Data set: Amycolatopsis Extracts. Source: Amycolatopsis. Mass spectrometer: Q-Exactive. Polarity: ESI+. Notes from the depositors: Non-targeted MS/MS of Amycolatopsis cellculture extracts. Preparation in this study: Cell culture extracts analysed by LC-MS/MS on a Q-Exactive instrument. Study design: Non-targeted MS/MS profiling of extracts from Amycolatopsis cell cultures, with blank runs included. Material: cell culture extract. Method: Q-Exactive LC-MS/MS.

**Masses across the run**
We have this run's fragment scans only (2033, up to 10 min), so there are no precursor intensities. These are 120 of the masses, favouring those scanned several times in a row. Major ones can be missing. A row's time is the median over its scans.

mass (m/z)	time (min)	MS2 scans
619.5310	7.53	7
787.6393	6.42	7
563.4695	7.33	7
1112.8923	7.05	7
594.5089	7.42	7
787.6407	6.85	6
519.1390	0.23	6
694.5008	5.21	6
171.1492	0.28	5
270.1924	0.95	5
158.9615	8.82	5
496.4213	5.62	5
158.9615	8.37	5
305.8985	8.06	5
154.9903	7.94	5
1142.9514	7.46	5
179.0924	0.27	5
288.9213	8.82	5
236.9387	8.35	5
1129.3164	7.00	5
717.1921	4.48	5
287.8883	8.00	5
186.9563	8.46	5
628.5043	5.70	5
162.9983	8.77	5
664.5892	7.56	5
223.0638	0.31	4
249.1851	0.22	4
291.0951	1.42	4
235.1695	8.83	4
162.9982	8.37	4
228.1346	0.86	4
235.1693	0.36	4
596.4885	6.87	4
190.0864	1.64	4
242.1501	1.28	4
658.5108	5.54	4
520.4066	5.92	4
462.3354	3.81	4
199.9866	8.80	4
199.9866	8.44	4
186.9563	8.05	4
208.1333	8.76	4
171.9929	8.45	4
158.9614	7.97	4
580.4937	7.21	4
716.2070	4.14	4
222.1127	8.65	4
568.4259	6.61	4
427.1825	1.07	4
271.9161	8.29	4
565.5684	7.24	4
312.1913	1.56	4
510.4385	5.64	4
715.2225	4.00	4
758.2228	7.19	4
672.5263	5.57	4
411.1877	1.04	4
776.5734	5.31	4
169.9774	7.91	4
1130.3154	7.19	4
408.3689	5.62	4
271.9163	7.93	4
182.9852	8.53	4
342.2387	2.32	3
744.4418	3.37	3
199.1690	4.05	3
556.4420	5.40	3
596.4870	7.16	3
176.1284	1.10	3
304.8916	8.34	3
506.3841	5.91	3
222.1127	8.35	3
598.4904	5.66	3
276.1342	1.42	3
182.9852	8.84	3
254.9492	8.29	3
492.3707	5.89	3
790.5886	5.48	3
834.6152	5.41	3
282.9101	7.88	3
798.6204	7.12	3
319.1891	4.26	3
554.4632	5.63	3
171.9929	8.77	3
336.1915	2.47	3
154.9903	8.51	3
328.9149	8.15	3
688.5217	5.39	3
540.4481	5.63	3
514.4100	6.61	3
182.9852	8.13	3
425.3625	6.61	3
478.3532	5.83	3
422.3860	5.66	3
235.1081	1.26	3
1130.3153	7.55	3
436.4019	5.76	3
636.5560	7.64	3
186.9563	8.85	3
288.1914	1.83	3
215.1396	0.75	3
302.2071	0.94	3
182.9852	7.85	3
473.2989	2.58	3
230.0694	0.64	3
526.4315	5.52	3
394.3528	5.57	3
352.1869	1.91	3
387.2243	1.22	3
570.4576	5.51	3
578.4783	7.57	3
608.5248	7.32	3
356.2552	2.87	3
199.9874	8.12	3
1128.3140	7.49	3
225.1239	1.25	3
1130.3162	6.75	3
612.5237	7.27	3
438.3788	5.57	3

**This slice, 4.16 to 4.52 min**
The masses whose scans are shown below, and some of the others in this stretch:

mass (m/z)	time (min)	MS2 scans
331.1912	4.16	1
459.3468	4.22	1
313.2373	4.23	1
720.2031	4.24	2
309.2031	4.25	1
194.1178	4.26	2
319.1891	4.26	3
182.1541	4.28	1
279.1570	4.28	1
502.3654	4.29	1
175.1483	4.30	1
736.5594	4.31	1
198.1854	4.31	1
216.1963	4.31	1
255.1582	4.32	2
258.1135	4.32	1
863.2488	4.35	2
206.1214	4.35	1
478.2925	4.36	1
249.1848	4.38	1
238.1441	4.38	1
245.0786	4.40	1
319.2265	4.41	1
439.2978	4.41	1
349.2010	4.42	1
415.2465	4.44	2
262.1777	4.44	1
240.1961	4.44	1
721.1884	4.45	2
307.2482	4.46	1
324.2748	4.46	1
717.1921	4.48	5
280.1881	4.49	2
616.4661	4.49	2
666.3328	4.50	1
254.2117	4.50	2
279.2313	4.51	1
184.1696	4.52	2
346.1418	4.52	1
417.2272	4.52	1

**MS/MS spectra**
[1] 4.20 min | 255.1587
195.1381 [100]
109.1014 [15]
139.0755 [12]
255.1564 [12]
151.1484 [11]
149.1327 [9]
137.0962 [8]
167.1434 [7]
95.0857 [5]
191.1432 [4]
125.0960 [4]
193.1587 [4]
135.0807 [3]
The ion is C14H23O4+. Estimated probability 0.99.
Fragment ions:
95.0857 = C7H11+
109.1014 = C8H13+
125.0960 = C8H13O+
137.0962 = C9H13O+
139.0755 = C8H11O2+
149.1327 = C11H17+
151.1484 = C11H19+
167.1434 = C11H19O+ (C3H4O3 lost)
191.1432 = C13H19O+ (CH2O2 + H2O lost)
193.1587 = C13H21O+ (CH2O3 lost)
195.1381 = C12H19O2+ (C2H4O2 lost)
255.1564 = precursor

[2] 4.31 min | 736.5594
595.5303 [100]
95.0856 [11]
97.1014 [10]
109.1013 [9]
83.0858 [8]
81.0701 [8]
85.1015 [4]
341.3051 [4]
Fragments with one fitting formula: 109.1013 C8H13+, 97.1014 C7H13+, 95.0856 C7H11+, 83.0858 C6H11+, 81.0701 C6H9+. No confident formula. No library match.

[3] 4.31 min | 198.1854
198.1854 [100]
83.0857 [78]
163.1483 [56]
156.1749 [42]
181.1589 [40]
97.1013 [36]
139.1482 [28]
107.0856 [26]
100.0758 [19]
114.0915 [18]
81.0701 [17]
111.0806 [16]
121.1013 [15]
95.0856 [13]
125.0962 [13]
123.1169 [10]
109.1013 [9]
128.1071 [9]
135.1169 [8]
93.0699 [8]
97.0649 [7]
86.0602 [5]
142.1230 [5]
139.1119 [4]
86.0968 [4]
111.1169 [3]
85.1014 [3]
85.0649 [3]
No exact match. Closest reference: 3-hydroxylauric acid, CCCCCCCCCC(O)CC(=O)O ([M+H-H2O]+ 199.1693), shifted by -0.9840 (+HN -O). Ion formula C12H24NO+. Most simply O replaced by NH (such as acid to amide), position undetermined. The formula is firmer than the structure.
Fragment ions:
81.0701 = C6H9+
83.0857 = C6H11+
85.0649 = C5H9O+
85.1014 = C6H13+
86.0602 = C4H8NO+
93.0699 = C7H9+
95.0856 = C7H11+
97.0649 = C6H9O+
97.1013 = C7H13+
100.0758 = C5H10NO+ (C7H14 lost)
107.0856 = C8H11+
109.1013 = C8H13+ (C4H11NO lost)
111.0806 = C7H11O+ (C5H13N lost)
111.1169 = C8H15+ (C4H9NO lost)
114.0915 = C6H12NO+ (C6H12 lost)
121.1013 = C9H13+
123.1169 = C9H15+ (C3H9NO lost)
125.0962 = C8H13O+ (C4H11N lost)
128.1071 = C7H14NO+ (C5H10 lost)
135.1169 = C10H15+
139.1119 = C9H15O+ (C3H9N lost)
139.1482 = C10H19+ (C2H5NO lost)
142.1230 = C8H16NO+ (C4H8 lost)
163.1483 = C12H19+ (H2O + NH3 lost)
181.1589 = C12H21O+ (NH3 lost)
198.1854 = precursor

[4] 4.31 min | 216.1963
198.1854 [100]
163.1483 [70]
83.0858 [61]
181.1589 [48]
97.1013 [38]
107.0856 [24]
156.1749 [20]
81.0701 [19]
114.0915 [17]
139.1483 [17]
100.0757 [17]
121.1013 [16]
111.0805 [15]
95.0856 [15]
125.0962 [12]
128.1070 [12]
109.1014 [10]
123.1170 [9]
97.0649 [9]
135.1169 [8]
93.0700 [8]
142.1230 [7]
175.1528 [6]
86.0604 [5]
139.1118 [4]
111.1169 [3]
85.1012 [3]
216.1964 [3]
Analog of 3-hydroxylauric acid (CCCCCCCCCC(O)CC(=O)O); mass difference -0.9840, +HN -O. That gives C12H25NO2 ([M+H]+). Reads as O replaced by NH (such as acid to amide).
Fragment ions:
81.0701 = C6H9+
83.0858 = C6H11+
85.1012 = C6H13+
86.0604 = C4H8NO+
93.0700 = C7H9+
95.0856 = C7H11+
97.0649 = C6H9O+
97.1013 = C7H13+
100.0757 = C5H10NO+
107.0856 = C8H11+
109.1014 = C8H13+
111.0805 = C7H11O+
111.1169 = C8H15+
114.0915 = C6H12NO+
121.1013 = C9H13+
123.1170 = C9H15+
128.1070 = C7H14NO+ (C5H12O lost)
135.1169 = C10H15+
139.1118 = C9H15O+
139.1483 = C10H19+ (C2H7NO2 lost)
142.1230 = C8H16NO+ (C4H10O lost)
156.1749 = C10H22N+ (C2H4O2 lost)
163.1483 = C12H19+ (2 H2O + NH3 lost)
181.1589 = C12H21O+ (H2O + NH3 lost)
198.1854 = C12H24NO+ (H2O lost)
216.1964 = precursor

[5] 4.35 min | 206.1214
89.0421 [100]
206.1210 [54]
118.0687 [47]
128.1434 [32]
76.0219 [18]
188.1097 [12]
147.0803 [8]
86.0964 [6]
C9H20NO2S+; most likely C9H19NO2S as [M+H]+. No structure assigned. Estimated probability 0.74.
Fragment ions:
76.0219 = C2H6NS+
86.0964 = C5H12N+
89.0421 = C4H9S+
118.0687 = C5H12NS+ (C4H8O2 lost)
128.1434 = C8H18N+ (CH2O2S lost)
188.1097 = C9H18NOS+ (H2O lost)
206.1210 = precursor

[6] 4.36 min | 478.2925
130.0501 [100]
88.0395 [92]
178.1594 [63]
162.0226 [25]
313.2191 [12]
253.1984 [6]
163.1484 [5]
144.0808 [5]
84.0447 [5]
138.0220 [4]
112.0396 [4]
Fragments with one fitting formula: 163.1484 C12H19+, 130.0501 C5H8NO3+, 88.0395 C3H6NO2+. No confident formula. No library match.

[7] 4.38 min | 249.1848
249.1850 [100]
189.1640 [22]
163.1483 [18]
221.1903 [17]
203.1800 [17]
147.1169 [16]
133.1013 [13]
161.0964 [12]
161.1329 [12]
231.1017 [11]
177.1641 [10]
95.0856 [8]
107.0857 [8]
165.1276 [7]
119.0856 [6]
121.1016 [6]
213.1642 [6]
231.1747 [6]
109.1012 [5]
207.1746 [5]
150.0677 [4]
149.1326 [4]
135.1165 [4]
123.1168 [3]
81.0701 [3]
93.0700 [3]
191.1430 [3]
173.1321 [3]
The ion is C16H25O2+. Estimated probability 1.00.
Fragment ions:
81.0701 = C6H9+
93.0700 = C7H9+
95.0856 = C7H11+
107.0857 = C8H11+
109.1012 = C8H13+
119.0856 = C9H11+
121.1016 = C9H13+
123.1168 = C9H15+
133.1013 = C10H13+
135.1165 = C10H15+
147.1169 = C11H15+
149.1326 = C11H17+
150.0677 = C9H10O2+•
161.0964 = C11H13O+ (C5H12O lost)
161.1329 = C12H17+ (C4H8O2 lost)
163.1483 = C12H19+ (C4H6O2 lost)
165.1276 = C11H17O+ (C5H8O lost)
173.1321 = C13H17+ (C3H8O2 lost)
177.1641 = C13H21+ (C3H4O2 lost)
189.1640 = C14H21+ (C2H4O2 lost)
191.1430 = C13H19O+ (C3H6O lost)
203.1800 = C15H23+ (CH2O2 lost)
207.1746 = C14H23O+ (C2H2O lost)
213.1642 = C16H21+ (2 H2O lost)
221.1903 = C15H25O+ (CO lost)
231.1747 = C16H23O+ (H2O lost)
249.1850 = precursor

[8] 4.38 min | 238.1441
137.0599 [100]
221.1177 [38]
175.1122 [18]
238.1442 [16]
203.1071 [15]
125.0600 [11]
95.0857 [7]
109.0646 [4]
The ion is C13H20NO3+. Estimated probability 0.98.
Fragment ions:
95.0857 = C7H11+
109.0646 = C7H9O+
125.0600 = C7H9O2+
137.0599 = C8H9O2+
175.1122 = C12H15O+ (CH5NO2 lost)
203.1071 = C13H15O2+ (H2O + NH3 lost)
221.1177 = C13H17O3+ (NH3 lost)
238.1442 = precursor

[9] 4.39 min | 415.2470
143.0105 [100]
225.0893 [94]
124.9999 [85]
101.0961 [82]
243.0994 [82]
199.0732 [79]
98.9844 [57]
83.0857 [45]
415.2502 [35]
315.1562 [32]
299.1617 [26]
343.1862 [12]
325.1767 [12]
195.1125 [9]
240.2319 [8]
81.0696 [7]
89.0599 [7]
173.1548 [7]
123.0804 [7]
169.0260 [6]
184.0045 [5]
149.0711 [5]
Level 3: C18H39O8P | [M+H]+ | CCCCOCCOP(=O)(OCCOCCCC)OCCOCCC(C)O or isomer.
Fragment ions:
81.0696 = C6H9+
83.0857 = C6H11+
89.0599 = C4H9O2+
98.9844 = H4O4P+
101.0961 = C6H13O+
124.9999 = C2H6O4P+
143.0105 = C2H8O5P+
169.0260 = C4H10O5P+
199.0732 = C6H16O5P+
225.0893 = C8H18O5P+
243.0994 = C8H20O6P+
299.1617 = C12H28O6P+
315.1562 = C12H28O7P+
415.2502 = precursor

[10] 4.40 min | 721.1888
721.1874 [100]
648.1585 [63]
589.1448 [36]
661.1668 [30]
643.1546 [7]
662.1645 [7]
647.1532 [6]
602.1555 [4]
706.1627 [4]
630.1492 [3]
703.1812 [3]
Precursor loses C2H4O2 to 661.1668, C5H8O4 to 589.1448. Candidate ion formulas, none certain: C35H33N2O15+ 0.42; C23H37N4O22+ 0.10. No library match.

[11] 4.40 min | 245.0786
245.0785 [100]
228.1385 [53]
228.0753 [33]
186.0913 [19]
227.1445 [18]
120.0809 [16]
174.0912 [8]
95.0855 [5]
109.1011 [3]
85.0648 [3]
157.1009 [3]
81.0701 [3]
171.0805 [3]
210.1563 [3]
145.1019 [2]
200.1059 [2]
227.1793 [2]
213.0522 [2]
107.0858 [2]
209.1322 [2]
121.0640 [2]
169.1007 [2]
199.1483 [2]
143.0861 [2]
Fragments with one fitting formula: 157.1009 C12H13+, 109.1011 C8H13+, 95.0855 C7H11+, 81.0701 C6H9+. No confident formula. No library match.

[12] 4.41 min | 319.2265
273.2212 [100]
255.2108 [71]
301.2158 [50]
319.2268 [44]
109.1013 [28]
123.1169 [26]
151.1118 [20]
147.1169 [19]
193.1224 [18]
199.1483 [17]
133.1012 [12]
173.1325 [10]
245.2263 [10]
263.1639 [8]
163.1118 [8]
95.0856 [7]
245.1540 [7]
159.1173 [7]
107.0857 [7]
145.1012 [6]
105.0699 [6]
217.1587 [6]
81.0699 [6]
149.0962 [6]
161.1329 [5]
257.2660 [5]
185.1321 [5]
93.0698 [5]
The ion is C20H31O3+. Estimated probability 1.00. Likely class: Prenol lipids.
Fragment ions:
81.0699 = C6H9+
93.0698 = C7H9+
95.0856 = C7H11+
105.0699 = C8H9+
107.0857 = C8H11+
109.1013 = C8H13+
123.1169 = C9H15+
133.1012 = C10H13+
145.1012 = C11H13+
147.1169 = C11H15+
149.0962 = C10H13O+
151.1118 = C10H15O+
159.1173 = C12H15+
161.1329 = C12H17+
163.1118 = C11H15O+
173.1325 = C13H17+
185.1321 = C14H17+
193.1224 = C12H17O2+
199.1483 = C15H19+
217.1587 = C15H21O+
245.1540 = C16H21O2+ (C4H10O lost)
245.2263 = C18H29+ (C2H2O3 lost)
255.2108 = C19H27+ (CH2O2 + H2O lost)
263.1639 = C16H23O3+ (C4H8 lost)
273.2212 = C19H29O+ (CH2O2 lost)
301.2158 = C20H29O2+ (H2O lost)
319.2268 = precursor

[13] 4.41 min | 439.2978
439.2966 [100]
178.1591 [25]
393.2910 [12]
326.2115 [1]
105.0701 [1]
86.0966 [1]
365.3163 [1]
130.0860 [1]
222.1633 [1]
Precursor loses CH2O2 to 393.2910. Candidate ion formulas, none certain: C27H39N2O3+ 0.63. If right, neutral C27H38N2O3, [M+H]+. Under C27H39N2O3+: fragment formulas: 393.2910 C26H37N2O+, 326.2115 C21H28NO2+, 178.1591 C12H20N+, 105.0701 C8H9+, 86.0966 C5H12N+. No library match.

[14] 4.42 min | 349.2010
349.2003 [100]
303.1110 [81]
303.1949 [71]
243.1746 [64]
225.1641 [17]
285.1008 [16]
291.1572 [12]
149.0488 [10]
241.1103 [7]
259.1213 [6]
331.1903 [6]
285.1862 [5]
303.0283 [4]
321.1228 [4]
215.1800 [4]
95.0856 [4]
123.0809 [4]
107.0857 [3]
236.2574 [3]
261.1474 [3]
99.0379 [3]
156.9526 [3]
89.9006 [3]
C20H29O5+; most likely C20H28O5 as [M+H]+. No structure assigned. Estimated probability 0.95.
Fragment ions:
95.0856 = C7H11+
107.0857 = C8H11+
123.0809 = C8H11O+
215.1800 = C16H23+
225.1641 = C17H21+
243.1746 = C17H23O+
285.1862 = C19H25O2+ (CH2O2 + H2O lost)
303.1949 = C19H27O3+ (CH2O2 lost)
331.1903 = C20H27O4+ (H2O lost)
349.2003 = precursor

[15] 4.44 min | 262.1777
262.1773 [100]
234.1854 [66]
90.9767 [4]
Ion formula probably C14H25NNaO2+. Another ion of the same compound would help confirm this.

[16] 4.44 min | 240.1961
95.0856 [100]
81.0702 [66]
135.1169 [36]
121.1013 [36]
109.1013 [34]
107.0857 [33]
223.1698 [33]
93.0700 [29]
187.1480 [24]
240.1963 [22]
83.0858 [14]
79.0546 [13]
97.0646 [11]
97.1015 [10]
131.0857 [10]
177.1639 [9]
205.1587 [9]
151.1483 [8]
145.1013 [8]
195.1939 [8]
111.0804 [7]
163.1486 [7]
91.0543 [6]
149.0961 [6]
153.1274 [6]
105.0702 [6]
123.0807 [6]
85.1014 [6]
The ion is C14H26NO2+. Estimated probability 0.99.
Fragment ions:
79.0546 = C6H7+
81.0702 = C6H9+
83.0858 = C6H11+
85.1014 = C6H13+
91.0543 = C7H7+
93.0700 = C7H9+
95.0856 = C7H11+
97.0646 = C6H9O+
97.1015 = C7H13+
105.0702 = C8H9+
107.0857 = C8H11+
109.1013 = C8H13+
111.0804 = C7H11O+
121.1013 = C9H13+
123.0807 = C8H11O+
131.0857 = C10H11+
135.1169 = C10H15+
145.1013 = C11H13+
151.1483 = C11H19+ (C3H7NO2 lost)
153.1274 = C10H17O+ (C4H9NO lost)
163.1486 = C12H19+ (C2H7NO2 lost)
177.1639 = C13H21+ (CH5NO2 lost)
187.1480 = C14H19+ (2 H2O + NH3 lost)
205.1587 = C14H21O+ (H2O + NH3 lost)
223.1698 = C14H23O2+ (NH3 lost)
240.1963 = precursor

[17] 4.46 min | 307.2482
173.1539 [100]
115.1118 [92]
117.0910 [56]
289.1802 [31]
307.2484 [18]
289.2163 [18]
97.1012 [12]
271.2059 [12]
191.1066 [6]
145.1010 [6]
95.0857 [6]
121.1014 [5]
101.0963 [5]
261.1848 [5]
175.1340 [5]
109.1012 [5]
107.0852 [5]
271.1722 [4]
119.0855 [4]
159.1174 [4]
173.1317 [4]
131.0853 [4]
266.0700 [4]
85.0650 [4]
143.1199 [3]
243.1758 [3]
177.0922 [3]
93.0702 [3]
C16H35O5+; most likely C16H34O5 as [M+H]+. No structure assigned. Estimated probability 0.98. Likely class: Organooxygen compounds.
Fragment ions:
95.0857 = C7H11+
97.1012 = C7H13+
101.0963 = C6H13O+
107.0852 = C8H11+
109.1012 = C8H13+
115.1118 = C7H15O+
117.0910 = C6H13O2+
121.1014 = C9H13+
145.1010 = C11H13+
173.1539 = C10H21O2+
175.1340 = C9H19O3+
307.2484 = precursor

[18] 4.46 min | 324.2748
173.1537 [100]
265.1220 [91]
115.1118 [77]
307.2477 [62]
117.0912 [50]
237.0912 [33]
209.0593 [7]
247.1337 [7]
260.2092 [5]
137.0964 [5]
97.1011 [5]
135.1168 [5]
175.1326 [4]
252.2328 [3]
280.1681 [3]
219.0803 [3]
Appears at about the same time as scan 17, and the two masses fit one molecule, C16H34O5, as [M+H]+ there and [M+NH4]+ here. So this ion is probably C16H38NO5+.
Ranked candidates for C16H34O5 [M+NH4]+:
CCCCOCC(C)OCC(C)OCC(C)OCC(C)O 0.45
3-[3-[3-(3-butoxypropoxy)propoxy]propoxy]propan-1-ol, CCCCOCCCOCCCOCCCOCCCO 0.16
2-[2-[2-(2-butoxypropoxy)propoxy]propoxy]propan-1-ol, CCCCOC(C)COC(C)COC(C)COC(C)CO 0.04
none of these 0.35
Fragment ions:
97.1011 = C7H13+
115.1118 = C7H15O+
117.0912 = C6H13O2+
135.1168 = C10H15+
137.0964 = C9H13O+
173.1537 = C10H21O2+
175.1326 = C9H19O3+
307.2477 = C16H35O5+ (NH3 lost)

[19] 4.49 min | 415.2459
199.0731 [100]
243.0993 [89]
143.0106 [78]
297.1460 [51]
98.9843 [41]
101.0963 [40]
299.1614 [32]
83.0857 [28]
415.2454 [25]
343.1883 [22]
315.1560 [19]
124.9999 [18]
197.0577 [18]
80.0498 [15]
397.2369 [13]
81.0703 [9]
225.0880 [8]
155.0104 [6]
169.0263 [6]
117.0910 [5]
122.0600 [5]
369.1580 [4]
Level 2: C18H39O8P | [M+H]+ | CCCCOCCOP(=O)(OCCOCCCC)OCCOCCC(C)O.
Fragment ions:
81.0703 = C6H9+
83.0857 = C6H11+
98.9843 = H4O4P+
101.0963 = C6H13O+ (*CCOCCCC)
117.0910 = C6H13O2+
124.9999 = C2H6O4P+
143.0106 = C2H8O5P+
155.0104 = C3H8O5P+
169.0263 = C4H10O5P+
197.0577 = C6H14O5P+
199.0731 = C6H16O5P+
225.0880 = C8H18O5P+
243.0993 = C8H20O6P+
297.1460 = C12H26O6P+
299.1614 = C12H28O6P+
315.1560 = C12H28O7P+ (*OP(=O)(OCCOCCCC)OCCOCCC(C)O)
343.1883 = C14H32O7P+ (C4H8O lost)
397.2369 = C18H38O7P+ (H2O lost)
415.2454 = precursor

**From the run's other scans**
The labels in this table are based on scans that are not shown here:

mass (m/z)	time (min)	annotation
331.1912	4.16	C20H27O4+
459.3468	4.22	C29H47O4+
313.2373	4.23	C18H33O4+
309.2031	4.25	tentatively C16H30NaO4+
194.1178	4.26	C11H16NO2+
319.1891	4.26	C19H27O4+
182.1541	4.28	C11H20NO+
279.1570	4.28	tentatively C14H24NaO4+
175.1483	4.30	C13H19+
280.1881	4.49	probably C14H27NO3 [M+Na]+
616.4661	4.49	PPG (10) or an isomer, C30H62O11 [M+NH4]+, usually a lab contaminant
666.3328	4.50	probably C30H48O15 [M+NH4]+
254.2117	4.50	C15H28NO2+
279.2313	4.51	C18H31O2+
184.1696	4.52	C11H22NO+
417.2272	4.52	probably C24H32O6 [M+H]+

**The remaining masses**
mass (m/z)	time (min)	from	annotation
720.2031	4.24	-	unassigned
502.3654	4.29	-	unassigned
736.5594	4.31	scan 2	unassigned
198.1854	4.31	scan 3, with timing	probably [M+H-H2O]+ of the molecule that gives 216.1963 (C12H25NO2)
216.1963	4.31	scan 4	probably C12H25NO2 [M+H]+
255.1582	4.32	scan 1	C14H23O4+
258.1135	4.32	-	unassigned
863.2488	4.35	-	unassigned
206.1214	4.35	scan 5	probably C9H19NO2S [M+H]+
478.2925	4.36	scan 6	unassigned
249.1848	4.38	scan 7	C16H25O2+
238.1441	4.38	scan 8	C13H20NO3+
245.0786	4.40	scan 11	unassigned
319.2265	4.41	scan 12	C20H31O3+
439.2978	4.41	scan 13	unassigned
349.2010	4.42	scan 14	probably C20H28O5 [M+H]+
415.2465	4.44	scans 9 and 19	putatively CCCCOCCOP(=O)(OCCOCCCC)OCCOCCC(C)O, C18H39O8P [M+H]+, usually a lab contaminant
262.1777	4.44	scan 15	tentatively C14H25NNaO2+
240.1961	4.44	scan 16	C14H26NO2+
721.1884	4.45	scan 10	unassigned
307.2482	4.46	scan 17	probably C16H34O5 [M+H]+
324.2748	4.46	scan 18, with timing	probably [M+NH4]+ of the molecule that gives 307.2482 (C16H34O5)
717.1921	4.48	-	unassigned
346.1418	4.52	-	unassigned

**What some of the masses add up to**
- At 4.31 min, 2 masses probably come from one molecule, C12H25NO2: 216.1963 [M+H]+ and 198.1854 [M+H-H2O]+.
- At 4.46 min, 2 masses probably come from one molecule, C16H34O5: 307.2482 [M+H]+ and 324.2748 [M+NH4]+.